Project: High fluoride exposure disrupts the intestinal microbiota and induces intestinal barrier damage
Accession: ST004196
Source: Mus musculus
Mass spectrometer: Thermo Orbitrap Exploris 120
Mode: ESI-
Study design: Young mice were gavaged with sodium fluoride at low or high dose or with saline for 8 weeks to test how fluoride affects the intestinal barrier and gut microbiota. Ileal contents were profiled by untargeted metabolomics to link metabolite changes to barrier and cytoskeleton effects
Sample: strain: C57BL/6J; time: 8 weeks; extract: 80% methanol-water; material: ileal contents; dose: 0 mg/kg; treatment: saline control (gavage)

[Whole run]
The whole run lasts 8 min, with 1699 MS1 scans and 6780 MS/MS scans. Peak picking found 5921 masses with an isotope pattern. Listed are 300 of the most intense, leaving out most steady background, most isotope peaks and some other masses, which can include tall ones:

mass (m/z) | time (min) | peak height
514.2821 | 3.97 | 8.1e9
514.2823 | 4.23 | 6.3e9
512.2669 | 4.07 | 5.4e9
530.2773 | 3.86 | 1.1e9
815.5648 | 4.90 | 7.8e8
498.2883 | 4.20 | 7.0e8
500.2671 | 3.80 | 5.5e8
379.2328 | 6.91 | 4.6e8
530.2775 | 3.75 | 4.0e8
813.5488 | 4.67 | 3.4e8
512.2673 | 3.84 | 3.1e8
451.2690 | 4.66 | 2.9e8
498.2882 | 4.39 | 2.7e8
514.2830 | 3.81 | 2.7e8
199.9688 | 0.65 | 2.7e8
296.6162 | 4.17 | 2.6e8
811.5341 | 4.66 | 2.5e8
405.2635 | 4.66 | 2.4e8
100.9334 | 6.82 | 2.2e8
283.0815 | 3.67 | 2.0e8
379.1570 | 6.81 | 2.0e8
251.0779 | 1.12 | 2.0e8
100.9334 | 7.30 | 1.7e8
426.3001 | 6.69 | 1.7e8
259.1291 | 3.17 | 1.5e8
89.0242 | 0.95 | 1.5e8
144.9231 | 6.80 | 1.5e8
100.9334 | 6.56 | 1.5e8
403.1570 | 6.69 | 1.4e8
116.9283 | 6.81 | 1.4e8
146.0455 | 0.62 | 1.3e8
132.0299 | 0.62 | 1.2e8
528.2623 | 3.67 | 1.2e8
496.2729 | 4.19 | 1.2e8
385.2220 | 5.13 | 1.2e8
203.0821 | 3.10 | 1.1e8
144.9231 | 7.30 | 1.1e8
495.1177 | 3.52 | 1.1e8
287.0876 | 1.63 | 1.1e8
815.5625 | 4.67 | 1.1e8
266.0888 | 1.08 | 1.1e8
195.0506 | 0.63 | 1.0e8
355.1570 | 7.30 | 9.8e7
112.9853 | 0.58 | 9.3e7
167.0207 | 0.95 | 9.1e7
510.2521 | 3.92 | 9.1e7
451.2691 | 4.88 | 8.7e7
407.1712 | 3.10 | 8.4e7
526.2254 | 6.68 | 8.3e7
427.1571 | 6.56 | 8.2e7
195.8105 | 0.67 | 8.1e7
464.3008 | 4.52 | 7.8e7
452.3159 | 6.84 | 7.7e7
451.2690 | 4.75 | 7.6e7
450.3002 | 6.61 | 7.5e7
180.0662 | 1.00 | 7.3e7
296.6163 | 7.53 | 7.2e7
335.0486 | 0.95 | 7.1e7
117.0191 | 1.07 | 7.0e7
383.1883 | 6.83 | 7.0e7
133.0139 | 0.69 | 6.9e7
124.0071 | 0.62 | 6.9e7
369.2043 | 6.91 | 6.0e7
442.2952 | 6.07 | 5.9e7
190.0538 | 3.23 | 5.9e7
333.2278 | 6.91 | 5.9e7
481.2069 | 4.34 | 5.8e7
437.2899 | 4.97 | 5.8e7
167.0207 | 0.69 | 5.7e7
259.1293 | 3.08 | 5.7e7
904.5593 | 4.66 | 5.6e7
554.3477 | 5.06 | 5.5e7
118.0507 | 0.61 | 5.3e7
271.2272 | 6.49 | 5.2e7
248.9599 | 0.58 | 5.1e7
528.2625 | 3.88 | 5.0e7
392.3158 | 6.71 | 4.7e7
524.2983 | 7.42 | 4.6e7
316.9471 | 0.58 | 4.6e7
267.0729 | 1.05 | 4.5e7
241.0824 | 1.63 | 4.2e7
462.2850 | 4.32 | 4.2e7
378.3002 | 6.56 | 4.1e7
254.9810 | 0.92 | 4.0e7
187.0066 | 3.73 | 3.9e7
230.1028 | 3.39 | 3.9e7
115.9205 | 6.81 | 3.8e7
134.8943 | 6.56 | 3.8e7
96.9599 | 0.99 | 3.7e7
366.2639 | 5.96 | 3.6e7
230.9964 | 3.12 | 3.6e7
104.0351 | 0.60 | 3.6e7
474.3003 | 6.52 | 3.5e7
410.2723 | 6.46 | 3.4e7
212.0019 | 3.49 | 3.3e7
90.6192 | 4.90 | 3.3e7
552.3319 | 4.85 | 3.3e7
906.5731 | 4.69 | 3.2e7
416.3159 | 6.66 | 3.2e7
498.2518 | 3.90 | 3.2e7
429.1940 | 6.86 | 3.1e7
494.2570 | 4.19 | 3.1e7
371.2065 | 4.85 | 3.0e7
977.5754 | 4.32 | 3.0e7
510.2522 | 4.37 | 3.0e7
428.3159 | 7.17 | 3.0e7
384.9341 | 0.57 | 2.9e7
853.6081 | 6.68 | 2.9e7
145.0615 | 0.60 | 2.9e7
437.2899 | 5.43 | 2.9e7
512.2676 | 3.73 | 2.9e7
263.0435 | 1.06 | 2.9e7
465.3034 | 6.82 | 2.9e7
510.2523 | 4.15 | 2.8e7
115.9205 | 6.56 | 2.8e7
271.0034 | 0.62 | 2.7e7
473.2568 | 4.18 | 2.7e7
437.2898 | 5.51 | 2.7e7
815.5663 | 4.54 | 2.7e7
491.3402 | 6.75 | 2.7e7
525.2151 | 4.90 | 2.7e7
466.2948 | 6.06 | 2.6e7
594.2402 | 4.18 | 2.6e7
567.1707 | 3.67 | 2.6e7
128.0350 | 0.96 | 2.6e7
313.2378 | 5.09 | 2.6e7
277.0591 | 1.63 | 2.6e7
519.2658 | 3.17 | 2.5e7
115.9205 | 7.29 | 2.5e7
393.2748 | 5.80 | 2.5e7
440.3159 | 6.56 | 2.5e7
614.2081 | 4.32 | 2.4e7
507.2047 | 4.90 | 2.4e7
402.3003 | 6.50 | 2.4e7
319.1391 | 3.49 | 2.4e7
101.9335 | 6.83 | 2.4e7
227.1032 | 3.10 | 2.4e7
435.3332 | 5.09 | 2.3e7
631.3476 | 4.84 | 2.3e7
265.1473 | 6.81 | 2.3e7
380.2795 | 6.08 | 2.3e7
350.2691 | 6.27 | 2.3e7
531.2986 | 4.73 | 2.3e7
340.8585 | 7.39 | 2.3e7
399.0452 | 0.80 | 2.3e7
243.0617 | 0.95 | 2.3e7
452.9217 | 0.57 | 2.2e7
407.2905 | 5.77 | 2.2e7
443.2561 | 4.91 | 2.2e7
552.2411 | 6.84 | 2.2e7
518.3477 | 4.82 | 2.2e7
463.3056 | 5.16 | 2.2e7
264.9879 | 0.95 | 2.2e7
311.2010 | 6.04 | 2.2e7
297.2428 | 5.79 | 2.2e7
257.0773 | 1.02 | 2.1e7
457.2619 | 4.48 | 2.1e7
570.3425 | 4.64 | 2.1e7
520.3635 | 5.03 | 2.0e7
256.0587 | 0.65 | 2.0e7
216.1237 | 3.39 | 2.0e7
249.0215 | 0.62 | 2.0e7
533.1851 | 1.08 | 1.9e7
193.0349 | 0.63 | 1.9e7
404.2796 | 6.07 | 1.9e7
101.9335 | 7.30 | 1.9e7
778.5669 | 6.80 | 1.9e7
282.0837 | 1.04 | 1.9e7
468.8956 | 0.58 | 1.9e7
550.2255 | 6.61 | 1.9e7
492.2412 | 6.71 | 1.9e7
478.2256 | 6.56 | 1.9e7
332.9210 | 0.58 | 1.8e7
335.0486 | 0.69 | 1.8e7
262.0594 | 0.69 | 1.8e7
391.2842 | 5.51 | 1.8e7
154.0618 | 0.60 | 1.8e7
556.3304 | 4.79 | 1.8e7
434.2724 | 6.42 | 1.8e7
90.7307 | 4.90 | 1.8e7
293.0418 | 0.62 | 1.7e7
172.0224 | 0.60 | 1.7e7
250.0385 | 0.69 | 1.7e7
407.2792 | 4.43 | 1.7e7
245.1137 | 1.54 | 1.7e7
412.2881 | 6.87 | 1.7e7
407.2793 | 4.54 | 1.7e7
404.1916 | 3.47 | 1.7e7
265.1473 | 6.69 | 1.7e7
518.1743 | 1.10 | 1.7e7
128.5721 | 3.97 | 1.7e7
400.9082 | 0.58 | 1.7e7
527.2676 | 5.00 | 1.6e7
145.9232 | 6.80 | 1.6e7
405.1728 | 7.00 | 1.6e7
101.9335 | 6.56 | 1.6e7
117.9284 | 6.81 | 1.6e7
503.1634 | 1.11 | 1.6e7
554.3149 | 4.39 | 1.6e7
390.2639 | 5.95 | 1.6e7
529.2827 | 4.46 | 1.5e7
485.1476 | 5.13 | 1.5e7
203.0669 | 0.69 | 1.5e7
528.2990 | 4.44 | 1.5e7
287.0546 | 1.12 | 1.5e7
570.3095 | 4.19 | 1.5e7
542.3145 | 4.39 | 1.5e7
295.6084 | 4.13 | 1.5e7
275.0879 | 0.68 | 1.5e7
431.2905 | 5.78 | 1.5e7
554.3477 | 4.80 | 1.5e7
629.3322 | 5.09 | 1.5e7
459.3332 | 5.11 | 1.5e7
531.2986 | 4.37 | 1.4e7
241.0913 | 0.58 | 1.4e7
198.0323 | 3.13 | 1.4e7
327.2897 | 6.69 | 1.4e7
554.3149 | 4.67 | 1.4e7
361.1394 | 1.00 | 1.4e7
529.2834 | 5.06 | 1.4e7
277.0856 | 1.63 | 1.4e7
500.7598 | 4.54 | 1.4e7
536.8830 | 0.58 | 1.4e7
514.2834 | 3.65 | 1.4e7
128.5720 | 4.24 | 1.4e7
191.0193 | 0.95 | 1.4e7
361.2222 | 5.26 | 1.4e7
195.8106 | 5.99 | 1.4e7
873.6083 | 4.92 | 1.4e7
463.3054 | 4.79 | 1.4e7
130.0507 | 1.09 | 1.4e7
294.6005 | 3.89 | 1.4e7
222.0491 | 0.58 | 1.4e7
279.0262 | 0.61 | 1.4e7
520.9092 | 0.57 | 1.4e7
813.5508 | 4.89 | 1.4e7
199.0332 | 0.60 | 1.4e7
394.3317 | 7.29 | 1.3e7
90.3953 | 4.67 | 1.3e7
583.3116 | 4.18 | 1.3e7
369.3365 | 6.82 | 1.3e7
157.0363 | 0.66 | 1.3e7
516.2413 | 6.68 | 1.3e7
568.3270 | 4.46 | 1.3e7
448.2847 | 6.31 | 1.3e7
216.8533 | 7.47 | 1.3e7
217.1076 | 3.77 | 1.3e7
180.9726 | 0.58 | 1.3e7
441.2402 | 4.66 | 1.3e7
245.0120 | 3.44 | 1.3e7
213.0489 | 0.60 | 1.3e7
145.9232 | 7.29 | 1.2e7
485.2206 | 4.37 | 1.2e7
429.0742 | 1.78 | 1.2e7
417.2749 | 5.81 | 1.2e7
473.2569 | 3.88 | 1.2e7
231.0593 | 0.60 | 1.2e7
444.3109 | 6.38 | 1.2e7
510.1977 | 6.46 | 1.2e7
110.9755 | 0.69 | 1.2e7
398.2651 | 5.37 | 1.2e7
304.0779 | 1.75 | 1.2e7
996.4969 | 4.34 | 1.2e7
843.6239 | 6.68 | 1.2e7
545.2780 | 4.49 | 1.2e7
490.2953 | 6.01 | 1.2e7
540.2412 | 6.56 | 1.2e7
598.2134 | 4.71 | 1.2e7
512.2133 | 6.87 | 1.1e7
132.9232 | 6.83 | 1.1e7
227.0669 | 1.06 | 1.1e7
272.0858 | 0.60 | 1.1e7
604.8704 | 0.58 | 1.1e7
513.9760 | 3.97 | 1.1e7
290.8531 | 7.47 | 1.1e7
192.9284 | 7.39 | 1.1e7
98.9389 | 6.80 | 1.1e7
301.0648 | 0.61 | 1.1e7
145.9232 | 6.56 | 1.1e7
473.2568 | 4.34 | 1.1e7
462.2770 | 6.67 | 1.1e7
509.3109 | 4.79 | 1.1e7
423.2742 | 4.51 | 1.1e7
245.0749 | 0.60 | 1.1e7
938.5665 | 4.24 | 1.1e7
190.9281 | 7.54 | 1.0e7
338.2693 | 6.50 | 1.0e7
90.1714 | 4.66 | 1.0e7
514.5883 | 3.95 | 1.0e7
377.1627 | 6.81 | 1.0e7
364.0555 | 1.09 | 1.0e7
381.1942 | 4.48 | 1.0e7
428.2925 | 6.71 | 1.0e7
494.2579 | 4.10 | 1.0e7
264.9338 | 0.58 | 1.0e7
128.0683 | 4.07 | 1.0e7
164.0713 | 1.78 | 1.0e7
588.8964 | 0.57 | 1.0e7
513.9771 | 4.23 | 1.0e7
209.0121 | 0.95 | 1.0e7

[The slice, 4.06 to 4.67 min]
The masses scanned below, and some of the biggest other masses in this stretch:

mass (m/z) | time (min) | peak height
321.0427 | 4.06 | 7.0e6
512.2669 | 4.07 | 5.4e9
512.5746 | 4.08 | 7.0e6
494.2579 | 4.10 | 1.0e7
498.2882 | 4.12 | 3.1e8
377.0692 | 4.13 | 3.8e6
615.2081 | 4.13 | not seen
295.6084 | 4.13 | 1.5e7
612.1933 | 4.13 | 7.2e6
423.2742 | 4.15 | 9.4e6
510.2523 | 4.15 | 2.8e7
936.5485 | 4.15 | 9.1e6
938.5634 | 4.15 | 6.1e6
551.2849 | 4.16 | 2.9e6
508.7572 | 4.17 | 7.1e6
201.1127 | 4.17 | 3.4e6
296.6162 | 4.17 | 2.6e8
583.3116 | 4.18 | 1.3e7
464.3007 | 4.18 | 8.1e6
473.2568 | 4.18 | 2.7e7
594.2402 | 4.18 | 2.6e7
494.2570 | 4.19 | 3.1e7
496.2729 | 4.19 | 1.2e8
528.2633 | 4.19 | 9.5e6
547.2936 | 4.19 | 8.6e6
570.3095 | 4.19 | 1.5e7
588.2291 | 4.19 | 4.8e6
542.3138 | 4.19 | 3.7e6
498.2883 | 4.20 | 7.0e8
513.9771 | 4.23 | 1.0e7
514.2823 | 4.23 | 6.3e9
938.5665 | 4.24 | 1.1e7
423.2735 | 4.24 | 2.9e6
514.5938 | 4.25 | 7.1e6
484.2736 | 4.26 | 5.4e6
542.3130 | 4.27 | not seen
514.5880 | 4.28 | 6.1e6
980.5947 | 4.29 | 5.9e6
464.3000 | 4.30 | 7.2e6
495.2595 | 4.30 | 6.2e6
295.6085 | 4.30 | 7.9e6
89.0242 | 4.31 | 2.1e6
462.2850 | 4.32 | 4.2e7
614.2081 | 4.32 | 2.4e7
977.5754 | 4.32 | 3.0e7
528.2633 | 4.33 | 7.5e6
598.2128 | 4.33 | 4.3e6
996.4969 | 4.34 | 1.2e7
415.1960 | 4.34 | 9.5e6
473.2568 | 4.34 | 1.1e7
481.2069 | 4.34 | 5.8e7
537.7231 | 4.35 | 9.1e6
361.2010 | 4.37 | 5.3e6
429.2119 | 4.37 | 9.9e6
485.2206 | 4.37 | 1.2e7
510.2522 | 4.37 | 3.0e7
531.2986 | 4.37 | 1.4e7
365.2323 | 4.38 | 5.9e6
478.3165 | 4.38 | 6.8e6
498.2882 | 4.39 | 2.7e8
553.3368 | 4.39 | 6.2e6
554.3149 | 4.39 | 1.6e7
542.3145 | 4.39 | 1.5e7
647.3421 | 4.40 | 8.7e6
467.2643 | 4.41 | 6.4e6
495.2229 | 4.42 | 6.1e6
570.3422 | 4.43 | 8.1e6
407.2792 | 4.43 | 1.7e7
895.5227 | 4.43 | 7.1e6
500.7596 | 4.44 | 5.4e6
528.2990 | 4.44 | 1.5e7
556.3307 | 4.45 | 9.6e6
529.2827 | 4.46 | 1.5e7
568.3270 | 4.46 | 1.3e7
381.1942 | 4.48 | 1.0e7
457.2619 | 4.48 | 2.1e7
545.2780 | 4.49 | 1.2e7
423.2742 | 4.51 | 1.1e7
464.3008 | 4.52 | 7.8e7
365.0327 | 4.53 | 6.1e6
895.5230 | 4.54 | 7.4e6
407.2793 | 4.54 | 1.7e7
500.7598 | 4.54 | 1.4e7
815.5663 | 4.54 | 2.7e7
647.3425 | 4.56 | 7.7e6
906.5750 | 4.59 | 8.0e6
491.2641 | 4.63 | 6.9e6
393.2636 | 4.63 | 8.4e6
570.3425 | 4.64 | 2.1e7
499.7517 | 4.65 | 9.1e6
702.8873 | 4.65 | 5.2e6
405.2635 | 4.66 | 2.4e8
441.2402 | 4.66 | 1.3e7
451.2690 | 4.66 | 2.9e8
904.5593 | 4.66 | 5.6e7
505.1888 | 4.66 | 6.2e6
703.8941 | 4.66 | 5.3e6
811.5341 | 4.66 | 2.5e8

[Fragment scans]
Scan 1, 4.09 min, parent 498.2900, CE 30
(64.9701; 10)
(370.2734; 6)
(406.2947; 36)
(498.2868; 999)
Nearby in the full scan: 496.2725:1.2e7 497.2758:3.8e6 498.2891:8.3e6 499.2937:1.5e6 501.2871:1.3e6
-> C26H44NO6S-; most likely C26H45NO6S as [M-H]-. No structure assigned. Likely class: Steroids and steroid derivatives.
Possible structures for C26H45NO6S [M-H]- (probability): 0.18 CC(CCC(=O)NCCS(=O)O)C1CCC2C3C(O)CC4CC(O)CCC4(C)C3CC(O)C12C; 0.82 not listed
Fragment ions: 498.2868 C26H44NO6S- (precursor); 406.2947 C24H40NO4- (C2H4O2S lost); 370.2734 C24H36NO2-; 64.9701 HO2S-

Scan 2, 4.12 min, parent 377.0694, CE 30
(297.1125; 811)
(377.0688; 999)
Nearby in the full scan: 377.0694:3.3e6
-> C18H17O7S-; most likely C18H18O7S as [M-H]-. No structure assigned.
Fragment ions: 377.0688 C18H17O7S- (precursor); 297.1125 C18H17O4- (SO3 lost)

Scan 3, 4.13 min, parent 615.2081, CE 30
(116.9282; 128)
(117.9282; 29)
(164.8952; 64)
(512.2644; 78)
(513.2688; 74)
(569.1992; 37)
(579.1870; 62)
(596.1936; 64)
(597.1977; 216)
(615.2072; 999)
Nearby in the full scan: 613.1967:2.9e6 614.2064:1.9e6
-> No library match. No confident formula. Precursor loses H2O to 597.1977, 2 H2O to 579.1870.

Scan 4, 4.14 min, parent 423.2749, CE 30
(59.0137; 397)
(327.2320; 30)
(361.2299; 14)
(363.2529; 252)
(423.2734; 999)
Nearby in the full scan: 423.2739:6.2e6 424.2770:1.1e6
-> Ion formula C24H39O6-; adduct and structure open. Likely class: Steroids and steroid derivatives.
Fragment ions: 423.2734 C24H39O6- (precursor); 363.2529 C22H35O4- (C2H4O2 lost); 327.2320 C22H31O2-; 59.0137 C2H3O2-

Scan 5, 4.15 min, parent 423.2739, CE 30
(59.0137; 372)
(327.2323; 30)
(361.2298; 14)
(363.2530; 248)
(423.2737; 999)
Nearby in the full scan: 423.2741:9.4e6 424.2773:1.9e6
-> Ion formula C24H39O6-; adduct and structure open. Likely class: Steroids and steroid derivatives.
Fragment ions: 423.2737 C24H39O6- (precursor); 363.2530 C22H35O4- (C2H4O2 lost); 327.2323 C22H31O2-; 59.0137 C2H3O2-

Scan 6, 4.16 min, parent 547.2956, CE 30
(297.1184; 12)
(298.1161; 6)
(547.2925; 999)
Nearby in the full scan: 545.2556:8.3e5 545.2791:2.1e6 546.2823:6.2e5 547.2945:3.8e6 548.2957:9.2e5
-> Ion formula probably C27H49O7P2-. A better scan would help confirm this.

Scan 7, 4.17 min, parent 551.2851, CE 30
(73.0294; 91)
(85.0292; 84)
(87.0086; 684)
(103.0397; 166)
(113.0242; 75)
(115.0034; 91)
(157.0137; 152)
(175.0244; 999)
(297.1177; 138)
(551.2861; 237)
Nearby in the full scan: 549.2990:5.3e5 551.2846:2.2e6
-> Ion formula probably C29H43O10-.
Fragment ions: 551.2861 C29H43O10- (precursor); 297.1177 C11H21O9-; 175.0244 C6H7O6-; 157.0137 C6H5O5-; 115.0034 C4H3O4-; 113.0242 C5H5O3-; 103.0397 C4H7O3-; 87.0086 C3H3O3-; 85.0292 C4H5O2-; 73.0294 C3H5O2-

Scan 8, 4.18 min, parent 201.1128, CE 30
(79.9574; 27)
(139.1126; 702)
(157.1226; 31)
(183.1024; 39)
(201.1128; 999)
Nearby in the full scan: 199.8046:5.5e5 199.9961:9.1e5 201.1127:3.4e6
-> C10H17O4-; most likely C10H18O4 as [M-H]-. No structure assigned. Likely class: Fatty Acyls.
Fragment ions: 201.1128 C10H17O4- (precursor); 183.1024 C10H15O3- (H2O lost); 157.1226 C9H17O2- (CO2 lost); 139.1126 C9H15O- (CH2O3 lost)

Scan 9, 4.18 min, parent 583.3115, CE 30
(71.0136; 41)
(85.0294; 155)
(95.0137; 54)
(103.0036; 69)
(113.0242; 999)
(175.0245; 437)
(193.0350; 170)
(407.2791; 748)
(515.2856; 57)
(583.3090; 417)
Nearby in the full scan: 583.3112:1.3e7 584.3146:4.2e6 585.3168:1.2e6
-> Ion formula C30H47O11-; adduct and structure open. Likely class: Steroids and steroid derivatives.
Fragment ions: 583.3090 C30H47O11- (precursor); 515.2856 C26H43O10- (C4H4O lost); 407.2791 C24H39O5- (C6H8O6 lost); 193.0350 C6H9O7-; 175.0245 C6H7O6-; 113.0242 C5H5O3-; 103.0036 C3H3O4-; 95.0137 C5H3O2-; 85.0294 C4H5O2-; 71.0136 C3H3O2-

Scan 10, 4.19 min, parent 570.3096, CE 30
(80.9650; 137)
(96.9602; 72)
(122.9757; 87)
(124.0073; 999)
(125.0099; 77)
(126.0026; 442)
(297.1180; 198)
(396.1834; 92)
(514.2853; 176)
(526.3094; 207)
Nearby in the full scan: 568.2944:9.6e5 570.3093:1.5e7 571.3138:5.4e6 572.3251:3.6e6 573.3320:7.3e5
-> C29H48NO8S-; most likely C29H49NO8S as [M-H]-. No structure assigned. A better scan would help confirm this.
Fragment ions: 396.1834 C20H30NO5S- (C9H18O3 lost); 297.1180 C18H19NOS-•; 126.0026 C5H4NOS-; 124.0073 C2H6NO3S-; 122.9757 C2H3O4S-; 96.9602 HO4S-; 80.9650 HO3S-

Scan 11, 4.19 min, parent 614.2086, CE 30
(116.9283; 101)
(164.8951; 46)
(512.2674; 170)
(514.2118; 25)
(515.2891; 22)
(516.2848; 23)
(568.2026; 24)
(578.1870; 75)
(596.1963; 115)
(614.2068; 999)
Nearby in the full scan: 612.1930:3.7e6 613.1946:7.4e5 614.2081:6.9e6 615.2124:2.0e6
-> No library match. No confident formula. Precursor loses 2 H2O to 578.1870, CH2O2 to 568.2026.

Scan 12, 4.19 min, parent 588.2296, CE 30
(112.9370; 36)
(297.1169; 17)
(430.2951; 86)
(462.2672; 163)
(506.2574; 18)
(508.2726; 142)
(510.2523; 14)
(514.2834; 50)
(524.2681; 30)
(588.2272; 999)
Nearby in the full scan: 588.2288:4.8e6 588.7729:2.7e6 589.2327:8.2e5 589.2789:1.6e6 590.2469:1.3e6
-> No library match. No confident formula. Precursor loses SO3 to 508.2726.

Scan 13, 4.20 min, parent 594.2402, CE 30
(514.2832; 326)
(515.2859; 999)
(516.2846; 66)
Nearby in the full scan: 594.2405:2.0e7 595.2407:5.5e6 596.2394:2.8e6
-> Ion formula probably C26H44NO10S2-. Likely class: Steroids and steroid derivatives.
Fragment ions: 515.2859 C26H43O10- (HNS2 lost); 514.2832 C26H44NO7S- (SO3 lost)

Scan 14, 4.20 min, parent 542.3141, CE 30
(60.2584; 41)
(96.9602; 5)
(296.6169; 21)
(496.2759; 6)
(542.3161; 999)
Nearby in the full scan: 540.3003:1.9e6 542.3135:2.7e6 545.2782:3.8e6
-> Ion formula C28H48NO7S-; adduct and structure open. A better scan would help confirm this.

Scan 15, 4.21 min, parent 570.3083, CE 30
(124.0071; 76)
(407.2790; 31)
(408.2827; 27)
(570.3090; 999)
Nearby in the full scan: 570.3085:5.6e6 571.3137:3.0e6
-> C29H48NO8S-; most likely C29H49NO8S as [M-H]-. No structure assigned. A better scan would help confirm this.
Fragment ions: 570.3090 C29H48NO8S- (precursor); 407.2790 C24H39O5- (C5H9NO3S lost); 124.0071 C2H6NO3S-

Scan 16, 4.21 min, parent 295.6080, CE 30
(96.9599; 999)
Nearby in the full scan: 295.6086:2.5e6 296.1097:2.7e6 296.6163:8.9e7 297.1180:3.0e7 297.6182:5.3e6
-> Likely inorganic or metal-containing ion. The spectrum may be mixed.

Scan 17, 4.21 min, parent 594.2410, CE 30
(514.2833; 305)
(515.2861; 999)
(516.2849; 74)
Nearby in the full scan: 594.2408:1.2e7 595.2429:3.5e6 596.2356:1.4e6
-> Ion formula probably C26H44NO10S2-.
Fragment ions: 515.2861 C26H43O10- (HNS2 lost); 514.2833 C26H44NO7S- (SO3 lost)

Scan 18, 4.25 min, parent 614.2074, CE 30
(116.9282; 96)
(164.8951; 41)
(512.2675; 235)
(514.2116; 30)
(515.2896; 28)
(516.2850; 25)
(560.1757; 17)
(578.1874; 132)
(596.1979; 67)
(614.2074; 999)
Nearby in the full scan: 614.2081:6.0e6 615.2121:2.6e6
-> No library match. No confident formula. Precursor loses H2O to 596.1979, 2 H2O to 578.1874.

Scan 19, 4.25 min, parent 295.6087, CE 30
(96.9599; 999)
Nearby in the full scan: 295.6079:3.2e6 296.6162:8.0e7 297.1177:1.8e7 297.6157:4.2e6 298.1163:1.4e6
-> Likely inorganic or metal-containing ion.

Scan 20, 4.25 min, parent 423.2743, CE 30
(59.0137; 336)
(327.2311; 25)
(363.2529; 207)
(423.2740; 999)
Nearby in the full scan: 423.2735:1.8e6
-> Ion formula C24H39O6-; adduct and structure open. Likely class: Steroids and steroid derivatives.
Fragment ions: 423.2740 C24H39O6- (precursor); 363.2529 C22H35O4- (C2H4O2 lost); 59.0137 C2H3O2-

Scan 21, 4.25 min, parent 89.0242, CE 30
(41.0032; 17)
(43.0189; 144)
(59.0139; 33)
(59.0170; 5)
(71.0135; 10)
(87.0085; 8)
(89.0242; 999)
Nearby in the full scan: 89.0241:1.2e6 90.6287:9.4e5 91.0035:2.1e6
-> Ion formula C3H5O3-; adduct and structure open.
Fragment ions: 89.0242 C3H5O3- (precursor); 71.0135 C3H3O2- (H2O lost); 59.0139 C2H3O2- (CH2O lost); 43.0189 C2H3O- (CH2O2 lost); 41.0032 C2HO- (CH4O2 lost)

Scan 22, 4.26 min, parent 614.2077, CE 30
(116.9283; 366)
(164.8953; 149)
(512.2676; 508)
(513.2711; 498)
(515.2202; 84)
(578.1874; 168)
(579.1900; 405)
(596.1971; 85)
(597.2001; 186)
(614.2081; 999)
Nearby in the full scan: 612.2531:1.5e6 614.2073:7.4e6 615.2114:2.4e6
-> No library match. No confident formula. Precursor loses H2O to 596.1971, 2 H2O to 578.1874.

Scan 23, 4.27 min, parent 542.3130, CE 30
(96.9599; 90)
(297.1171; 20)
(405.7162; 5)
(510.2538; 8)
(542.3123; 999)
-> Ion formula C28H48NO7S-; adduct and structure open. A better scan would help confirm this.
Fragment ions: 542.3123 C28H48NO7S- (precursor); 96.9599 HO4S-

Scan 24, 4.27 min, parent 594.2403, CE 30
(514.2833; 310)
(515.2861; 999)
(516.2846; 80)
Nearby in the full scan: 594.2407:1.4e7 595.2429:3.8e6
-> Ion formula probably C26H44NO10S2-.
Fragment ions: 515.2861 C26H43O10- (HNS2 lost); 514.2833 C26H44NO7S- (SO3 lost)

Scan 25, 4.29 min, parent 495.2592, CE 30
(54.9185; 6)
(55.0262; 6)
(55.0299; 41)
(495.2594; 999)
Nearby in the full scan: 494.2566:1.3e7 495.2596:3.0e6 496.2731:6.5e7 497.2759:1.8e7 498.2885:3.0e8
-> Ion formula C26H39O9-; adduct and structure open. Another ion of the same compound would help confirm this.

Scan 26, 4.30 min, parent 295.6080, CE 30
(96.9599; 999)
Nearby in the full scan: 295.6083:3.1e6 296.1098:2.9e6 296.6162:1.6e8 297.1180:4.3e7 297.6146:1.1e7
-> Likely inorganic or metal-containing ion.

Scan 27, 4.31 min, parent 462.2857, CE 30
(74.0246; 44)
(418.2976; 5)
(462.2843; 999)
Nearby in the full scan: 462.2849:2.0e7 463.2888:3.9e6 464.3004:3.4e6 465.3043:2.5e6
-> C26H40NO6-; most likely C26H41NO6 as [M-H]-. No structure assigned. Likely class: Steroids and steroid derivatives.
Fragment ions: 462.2843 C26H40NO6- (precursor); 74.0246 C2H4NO2-

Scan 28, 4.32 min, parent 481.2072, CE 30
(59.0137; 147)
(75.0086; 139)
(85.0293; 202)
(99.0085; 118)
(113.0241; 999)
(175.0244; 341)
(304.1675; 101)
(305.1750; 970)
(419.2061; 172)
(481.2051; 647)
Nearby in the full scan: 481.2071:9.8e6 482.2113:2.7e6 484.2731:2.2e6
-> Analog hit: estriol 3-glucuronide | CC12CCC3c4ccc(OC5OC(C(=O)O)C(O)C(O)C5O)cc4CCC3C1CC(O)C2O | [M-H]- | delta +18.0106 | +H2O. 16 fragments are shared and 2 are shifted. Ion formula C24H33O10-. Most simply water added: a hydrated form, or a less dehydrated ion of the same compound, position undetermined.
Fragment ions: 481.2051 C24H33O10- (precursor); 305.1750 C18H25O4- (C6H8O6 lost); 175.0244 C6H7O6-; 113.0241 C5H5O3-; 99.0085 C4H3O3-; 85.0293 C4H5O2-; 75.0086 C2H3O3-; 59.0137 C2H3O2-

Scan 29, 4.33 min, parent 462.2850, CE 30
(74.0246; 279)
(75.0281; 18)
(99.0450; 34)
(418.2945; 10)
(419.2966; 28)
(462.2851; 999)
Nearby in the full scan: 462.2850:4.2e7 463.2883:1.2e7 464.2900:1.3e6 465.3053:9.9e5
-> C26H40NO6-; most likely C26H41NO6 as [M-H]-. No structure assigned. Likely class: Steroids and steroid derivatives.
Possible structures for C26H41NO6 [M-H]- (probability): 0.38 7-oxo-glycodeoxycholate, CC(CCC(=O)NCC(=O)O)C1CCC2C3C(=O)CC4CC(O)CCC4(C)C3CC(O)C12C; 0.62 not listed
Fragment ions: 462.2851 C26H40NO6- (precursor); 99.0450 C5H7O2-; 74.0246 C2H4NO2-

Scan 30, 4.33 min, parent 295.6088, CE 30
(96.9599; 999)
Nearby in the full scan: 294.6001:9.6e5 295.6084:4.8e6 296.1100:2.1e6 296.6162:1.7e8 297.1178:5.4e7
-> Likely inorganic or metal-containing ion.

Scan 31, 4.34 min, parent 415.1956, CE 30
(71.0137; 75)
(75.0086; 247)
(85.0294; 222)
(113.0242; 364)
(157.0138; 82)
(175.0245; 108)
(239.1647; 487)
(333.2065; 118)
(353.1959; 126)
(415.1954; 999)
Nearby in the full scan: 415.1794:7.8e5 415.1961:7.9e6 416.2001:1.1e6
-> Ion formula C20H31O9-; adduct and structure open.
Fragment ions: 415.1954 C20H31O9- (precursor); 353.1959 C19H29O6- (CH2O3 lost); 239.1647 C14H23O3- (C6H8O6 lost); 175.0245 C6H7O6-; 157.0138 C6H5O5-; 113.0242 C5H5O3-; 85.0294 C4H5O2-; 75.0086 C2H3O3-; 71.0137 C3H3O2-

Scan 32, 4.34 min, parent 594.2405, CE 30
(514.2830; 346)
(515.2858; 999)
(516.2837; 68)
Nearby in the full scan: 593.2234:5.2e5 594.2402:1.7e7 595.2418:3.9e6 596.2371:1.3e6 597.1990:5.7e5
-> Ion formula probably C26H44NO10S2-. Likely class: Steroids and steroid derivatives.
Fragment ions: 515.2858 C26H43O10- (HNS2 lost); 514.2830 C26H44NO7S- (SO3 lost)

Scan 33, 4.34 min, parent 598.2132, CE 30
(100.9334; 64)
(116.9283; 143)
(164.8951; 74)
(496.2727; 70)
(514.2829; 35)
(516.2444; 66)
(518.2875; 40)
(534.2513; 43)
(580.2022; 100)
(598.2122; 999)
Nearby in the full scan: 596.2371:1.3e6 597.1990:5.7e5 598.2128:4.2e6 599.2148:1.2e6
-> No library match. No confident formula. Precursor loses H2O to 580.2022.

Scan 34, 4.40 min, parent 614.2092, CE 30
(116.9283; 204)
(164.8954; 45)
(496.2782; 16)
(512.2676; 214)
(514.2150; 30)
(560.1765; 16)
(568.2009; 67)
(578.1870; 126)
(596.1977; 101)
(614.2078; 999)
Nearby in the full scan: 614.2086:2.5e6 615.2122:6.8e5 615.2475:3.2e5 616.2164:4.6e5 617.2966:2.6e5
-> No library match. No confident formula. Precursor loses H2O to 596.1977, 2 H2O to 578.1870.

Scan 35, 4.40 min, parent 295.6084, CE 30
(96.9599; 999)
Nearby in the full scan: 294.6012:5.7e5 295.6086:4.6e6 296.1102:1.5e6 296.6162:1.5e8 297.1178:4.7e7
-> Likely inorganic or metal-containing ion.

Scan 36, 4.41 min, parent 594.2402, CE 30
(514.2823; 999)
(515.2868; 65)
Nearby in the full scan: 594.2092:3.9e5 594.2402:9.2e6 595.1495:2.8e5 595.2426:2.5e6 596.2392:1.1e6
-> C26H44NO10S2-; most likely C26H45NO10S2 as [M-H]-. No structure assigned. Likely class: Steroids and steroid derivatives.
Possible structures for C26H45NO10S2 [M-H]- (probability): 0.12 CC(CCC(=O)NCCS(=O)(=O)O)C1CCC2C3C(OS(=O)(=O)O)CC4CC(O)CCC4(C)C3CC(O)C12C; 0.10 CC(CCC(=O)NCCS(=O)(=O)O)C1CCC2C3C(OS(=O)(=O)O)C(O)C4CC(O)CCC4(C)C3CCC12C; 0.10 3-Sulfocholyltaurine, CC(CCC(=O)NCCS(=O)(=O)O)C1CCC2C3C(O)CC4CC(OS(=O)(=O)O)CCC4(C)C3CC(O)C12C; 0.68 not listed
Fragment ions: 514.2823 C26H44NO7S- (SO3 lost)

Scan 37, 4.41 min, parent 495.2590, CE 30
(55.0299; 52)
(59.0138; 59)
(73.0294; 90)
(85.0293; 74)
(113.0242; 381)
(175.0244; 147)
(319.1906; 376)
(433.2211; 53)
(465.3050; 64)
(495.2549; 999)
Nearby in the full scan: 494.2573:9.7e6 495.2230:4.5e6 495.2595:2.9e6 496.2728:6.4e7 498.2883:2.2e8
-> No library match. Ranked ion formulas (unconfirmed): C26H39O9- 0.82. Assuming C26H39O9-: fragment formulas: 433.2211 C24H33O7-, 319.1906 C19H27O4-, 175.0244 C6H7O6-, 113.0242 C5H5O3-, 85.0293 C4H5O2-, 73.0294 C3H5O2-, 59.0138 C2H3O2-. The spectrum may be mixed.

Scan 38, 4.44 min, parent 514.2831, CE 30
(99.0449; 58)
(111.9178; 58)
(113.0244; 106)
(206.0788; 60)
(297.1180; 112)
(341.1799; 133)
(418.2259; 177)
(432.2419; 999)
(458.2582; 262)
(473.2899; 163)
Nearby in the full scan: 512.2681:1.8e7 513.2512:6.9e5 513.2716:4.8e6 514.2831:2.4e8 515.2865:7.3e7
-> Ion formula probably C26H44NO7S-. A better scan would help confirm this.
Possible structures for C26H45NO7S [M-H]- (probability): 0.12 Taurocholic acid, CC(CCC(=O)NCCS(=O)(=O)O)C1CCC2C3C(O)CC4CC(O)CCC4(C)C3CC(O)C12C; 0.88 not listed
Fragment ions: 458.2582 C23H40NO6S- (C3H4O lost); 432.2419 C21H38NO6S- (C5H6O lost); 418.2259 C20H36NO6S- (C6H8O lost); 113.0244 C5H5O3-; 99.0449 C5H7O2-

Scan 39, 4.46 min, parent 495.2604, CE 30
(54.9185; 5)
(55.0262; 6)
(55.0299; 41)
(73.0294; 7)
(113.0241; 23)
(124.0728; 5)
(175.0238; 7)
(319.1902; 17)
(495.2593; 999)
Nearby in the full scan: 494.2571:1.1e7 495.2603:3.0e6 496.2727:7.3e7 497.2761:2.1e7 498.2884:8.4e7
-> Ion formula probably C26H39O9-. Another ion of the same compound would help confirm this.

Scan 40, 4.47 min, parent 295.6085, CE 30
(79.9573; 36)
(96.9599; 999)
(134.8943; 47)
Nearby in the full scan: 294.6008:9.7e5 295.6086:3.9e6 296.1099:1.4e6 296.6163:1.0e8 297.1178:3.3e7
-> Likely inorganic or metal-containing ion.

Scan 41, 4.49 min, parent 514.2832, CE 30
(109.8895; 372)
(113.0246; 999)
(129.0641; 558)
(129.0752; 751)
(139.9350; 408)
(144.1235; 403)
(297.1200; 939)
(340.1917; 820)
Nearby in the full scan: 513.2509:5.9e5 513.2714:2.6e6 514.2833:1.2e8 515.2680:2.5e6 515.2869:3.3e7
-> Ion formula probably C26H44NO7S-. May be an in-source fragment.

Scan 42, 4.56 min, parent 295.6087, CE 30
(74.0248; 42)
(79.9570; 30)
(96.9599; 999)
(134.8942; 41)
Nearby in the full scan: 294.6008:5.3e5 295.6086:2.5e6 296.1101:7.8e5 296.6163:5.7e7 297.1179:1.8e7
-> Likely inorganic or metal-containing ion.

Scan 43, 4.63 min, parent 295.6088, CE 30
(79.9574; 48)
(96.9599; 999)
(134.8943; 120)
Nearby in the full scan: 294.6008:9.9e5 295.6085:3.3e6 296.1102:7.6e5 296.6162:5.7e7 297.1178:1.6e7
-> Likely inorganic or metal-containing ion.

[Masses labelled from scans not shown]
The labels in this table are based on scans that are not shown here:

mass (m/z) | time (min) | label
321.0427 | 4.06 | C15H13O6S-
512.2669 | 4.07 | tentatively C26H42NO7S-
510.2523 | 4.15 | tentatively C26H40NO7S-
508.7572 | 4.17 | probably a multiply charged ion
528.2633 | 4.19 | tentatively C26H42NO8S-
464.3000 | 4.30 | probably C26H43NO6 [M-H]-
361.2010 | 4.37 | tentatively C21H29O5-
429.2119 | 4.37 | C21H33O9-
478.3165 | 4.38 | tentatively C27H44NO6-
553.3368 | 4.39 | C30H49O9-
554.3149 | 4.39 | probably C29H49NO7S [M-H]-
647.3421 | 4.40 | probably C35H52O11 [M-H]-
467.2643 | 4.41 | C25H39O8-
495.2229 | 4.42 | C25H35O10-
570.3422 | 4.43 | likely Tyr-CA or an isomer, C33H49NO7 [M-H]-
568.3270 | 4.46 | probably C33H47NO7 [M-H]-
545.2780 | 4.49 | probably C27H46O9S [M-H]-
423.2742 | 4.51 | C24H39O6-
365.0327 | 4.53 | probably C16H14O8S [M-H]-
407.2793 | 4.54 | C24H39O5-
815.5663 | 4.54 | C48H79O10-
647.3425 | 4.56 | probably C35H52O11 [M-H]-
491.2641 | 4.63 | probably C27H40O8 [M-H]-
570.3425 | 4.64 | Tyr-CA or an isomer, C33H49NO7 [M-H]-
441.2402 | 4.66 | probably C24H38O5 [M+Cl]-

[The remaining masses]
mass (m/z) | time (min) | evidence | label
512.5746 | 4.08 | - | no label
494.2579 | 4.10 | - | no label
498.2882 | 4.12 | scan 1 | probably C26H45NO6S [M-H]-
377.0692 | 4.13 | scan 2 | probably C18H18O7S [M-H]-
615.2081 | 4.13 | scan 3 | no label
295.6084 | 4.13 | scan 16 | probably an inorganic or metal-containing ion
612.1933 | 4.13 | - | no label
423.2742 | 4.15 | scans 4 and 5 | C24H39O6-
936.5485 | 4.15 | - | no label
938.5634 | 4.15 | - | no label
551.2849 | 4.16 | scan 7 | tentatively C29H43O10-
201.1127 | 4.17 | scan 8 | probably C10H18O4 [M-H]-
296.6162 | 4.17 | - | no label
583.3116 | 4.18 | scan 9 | C30H47O11-
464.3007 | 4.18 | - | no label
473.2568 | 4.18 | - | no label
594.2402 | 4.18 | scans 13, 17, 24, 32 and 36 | probably C26H45NO10S2 [M-H]-
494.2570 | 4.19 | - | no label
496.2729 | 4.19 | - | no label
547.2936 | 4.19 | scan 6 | tentatively C27H49O7P2-
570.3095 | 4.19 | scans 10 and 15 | probably C29H49NO8S [M-H]-
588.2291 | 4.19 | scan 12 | no label
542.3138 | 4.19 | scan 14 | probably C28H48NO7S-
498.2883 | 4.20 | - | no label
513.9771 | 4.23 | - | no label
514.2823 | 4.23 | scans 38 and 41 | tentatively C26H44NO7S-
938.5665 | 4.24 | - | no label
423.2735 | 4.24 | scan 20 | C24H39O6-
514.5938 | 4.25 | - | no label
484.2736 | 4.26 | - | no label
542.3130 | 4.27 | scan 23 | probably C28H48NO7S- (not in the survey scan, so doubtful)
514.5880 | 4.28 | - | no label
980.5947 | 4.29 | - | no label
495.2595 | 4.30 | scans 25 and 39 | probably C26H39O9-
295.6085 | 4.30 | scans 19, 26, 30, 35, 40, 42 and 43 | probably an inorganic or metal-containing ion
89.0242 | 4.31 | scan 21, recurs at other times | C3H5O3- (perhaps background, or a peak's tail)
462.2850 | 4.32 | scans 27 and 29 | probably C26H41NO6 [M-H]-
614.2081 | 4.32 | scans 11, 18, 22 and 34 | no label
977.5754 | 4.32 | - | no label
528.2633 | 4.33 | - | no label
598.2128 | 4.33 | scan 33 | no label
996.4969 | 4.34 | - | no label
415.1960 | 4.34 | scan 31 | C20H31O9-
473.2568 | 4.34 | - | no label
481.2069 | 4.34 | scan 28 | C24H33O10-
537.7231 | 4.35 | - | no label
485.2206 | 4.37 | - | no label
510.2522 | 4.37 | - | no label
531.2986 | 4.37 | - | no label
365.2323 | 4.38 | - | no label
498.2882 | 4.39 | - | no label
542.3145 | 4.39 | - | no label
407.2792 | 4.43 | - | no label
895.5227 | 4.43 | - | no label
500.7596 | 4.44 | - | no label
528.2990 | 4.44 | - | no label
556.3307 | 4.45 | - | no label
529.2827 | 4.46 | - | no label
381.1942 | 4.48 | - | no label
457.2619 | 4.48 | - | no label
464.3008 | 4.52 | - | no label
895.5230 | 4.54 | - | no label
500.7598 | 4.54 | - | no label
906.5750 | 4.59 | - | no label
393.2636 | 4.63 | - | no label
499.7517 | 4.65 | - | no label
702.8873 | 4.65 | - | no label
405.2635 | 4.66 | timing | probably [M-H]- of the molecule that gives 441.2402 (C24H38O5)
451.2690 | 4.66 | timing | probably [M+HCOO]- of the molecule that gives 441.2402 (C24H38O5)
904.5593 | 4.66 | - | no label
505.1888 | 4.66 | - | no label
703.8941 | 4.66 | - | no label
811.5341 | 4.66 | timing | probably [2M-H]- of the molecule that gives 441.2402 (C24H38O5)

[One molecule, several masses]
- At 4.66 min, 4 masses probably come from one molecule, C24H38O5: 441.2402 [M+Cl]-, 405.2635 [M-H]-, 451.2690 [M+HCOO]- and 811.5341 [2M-H]-.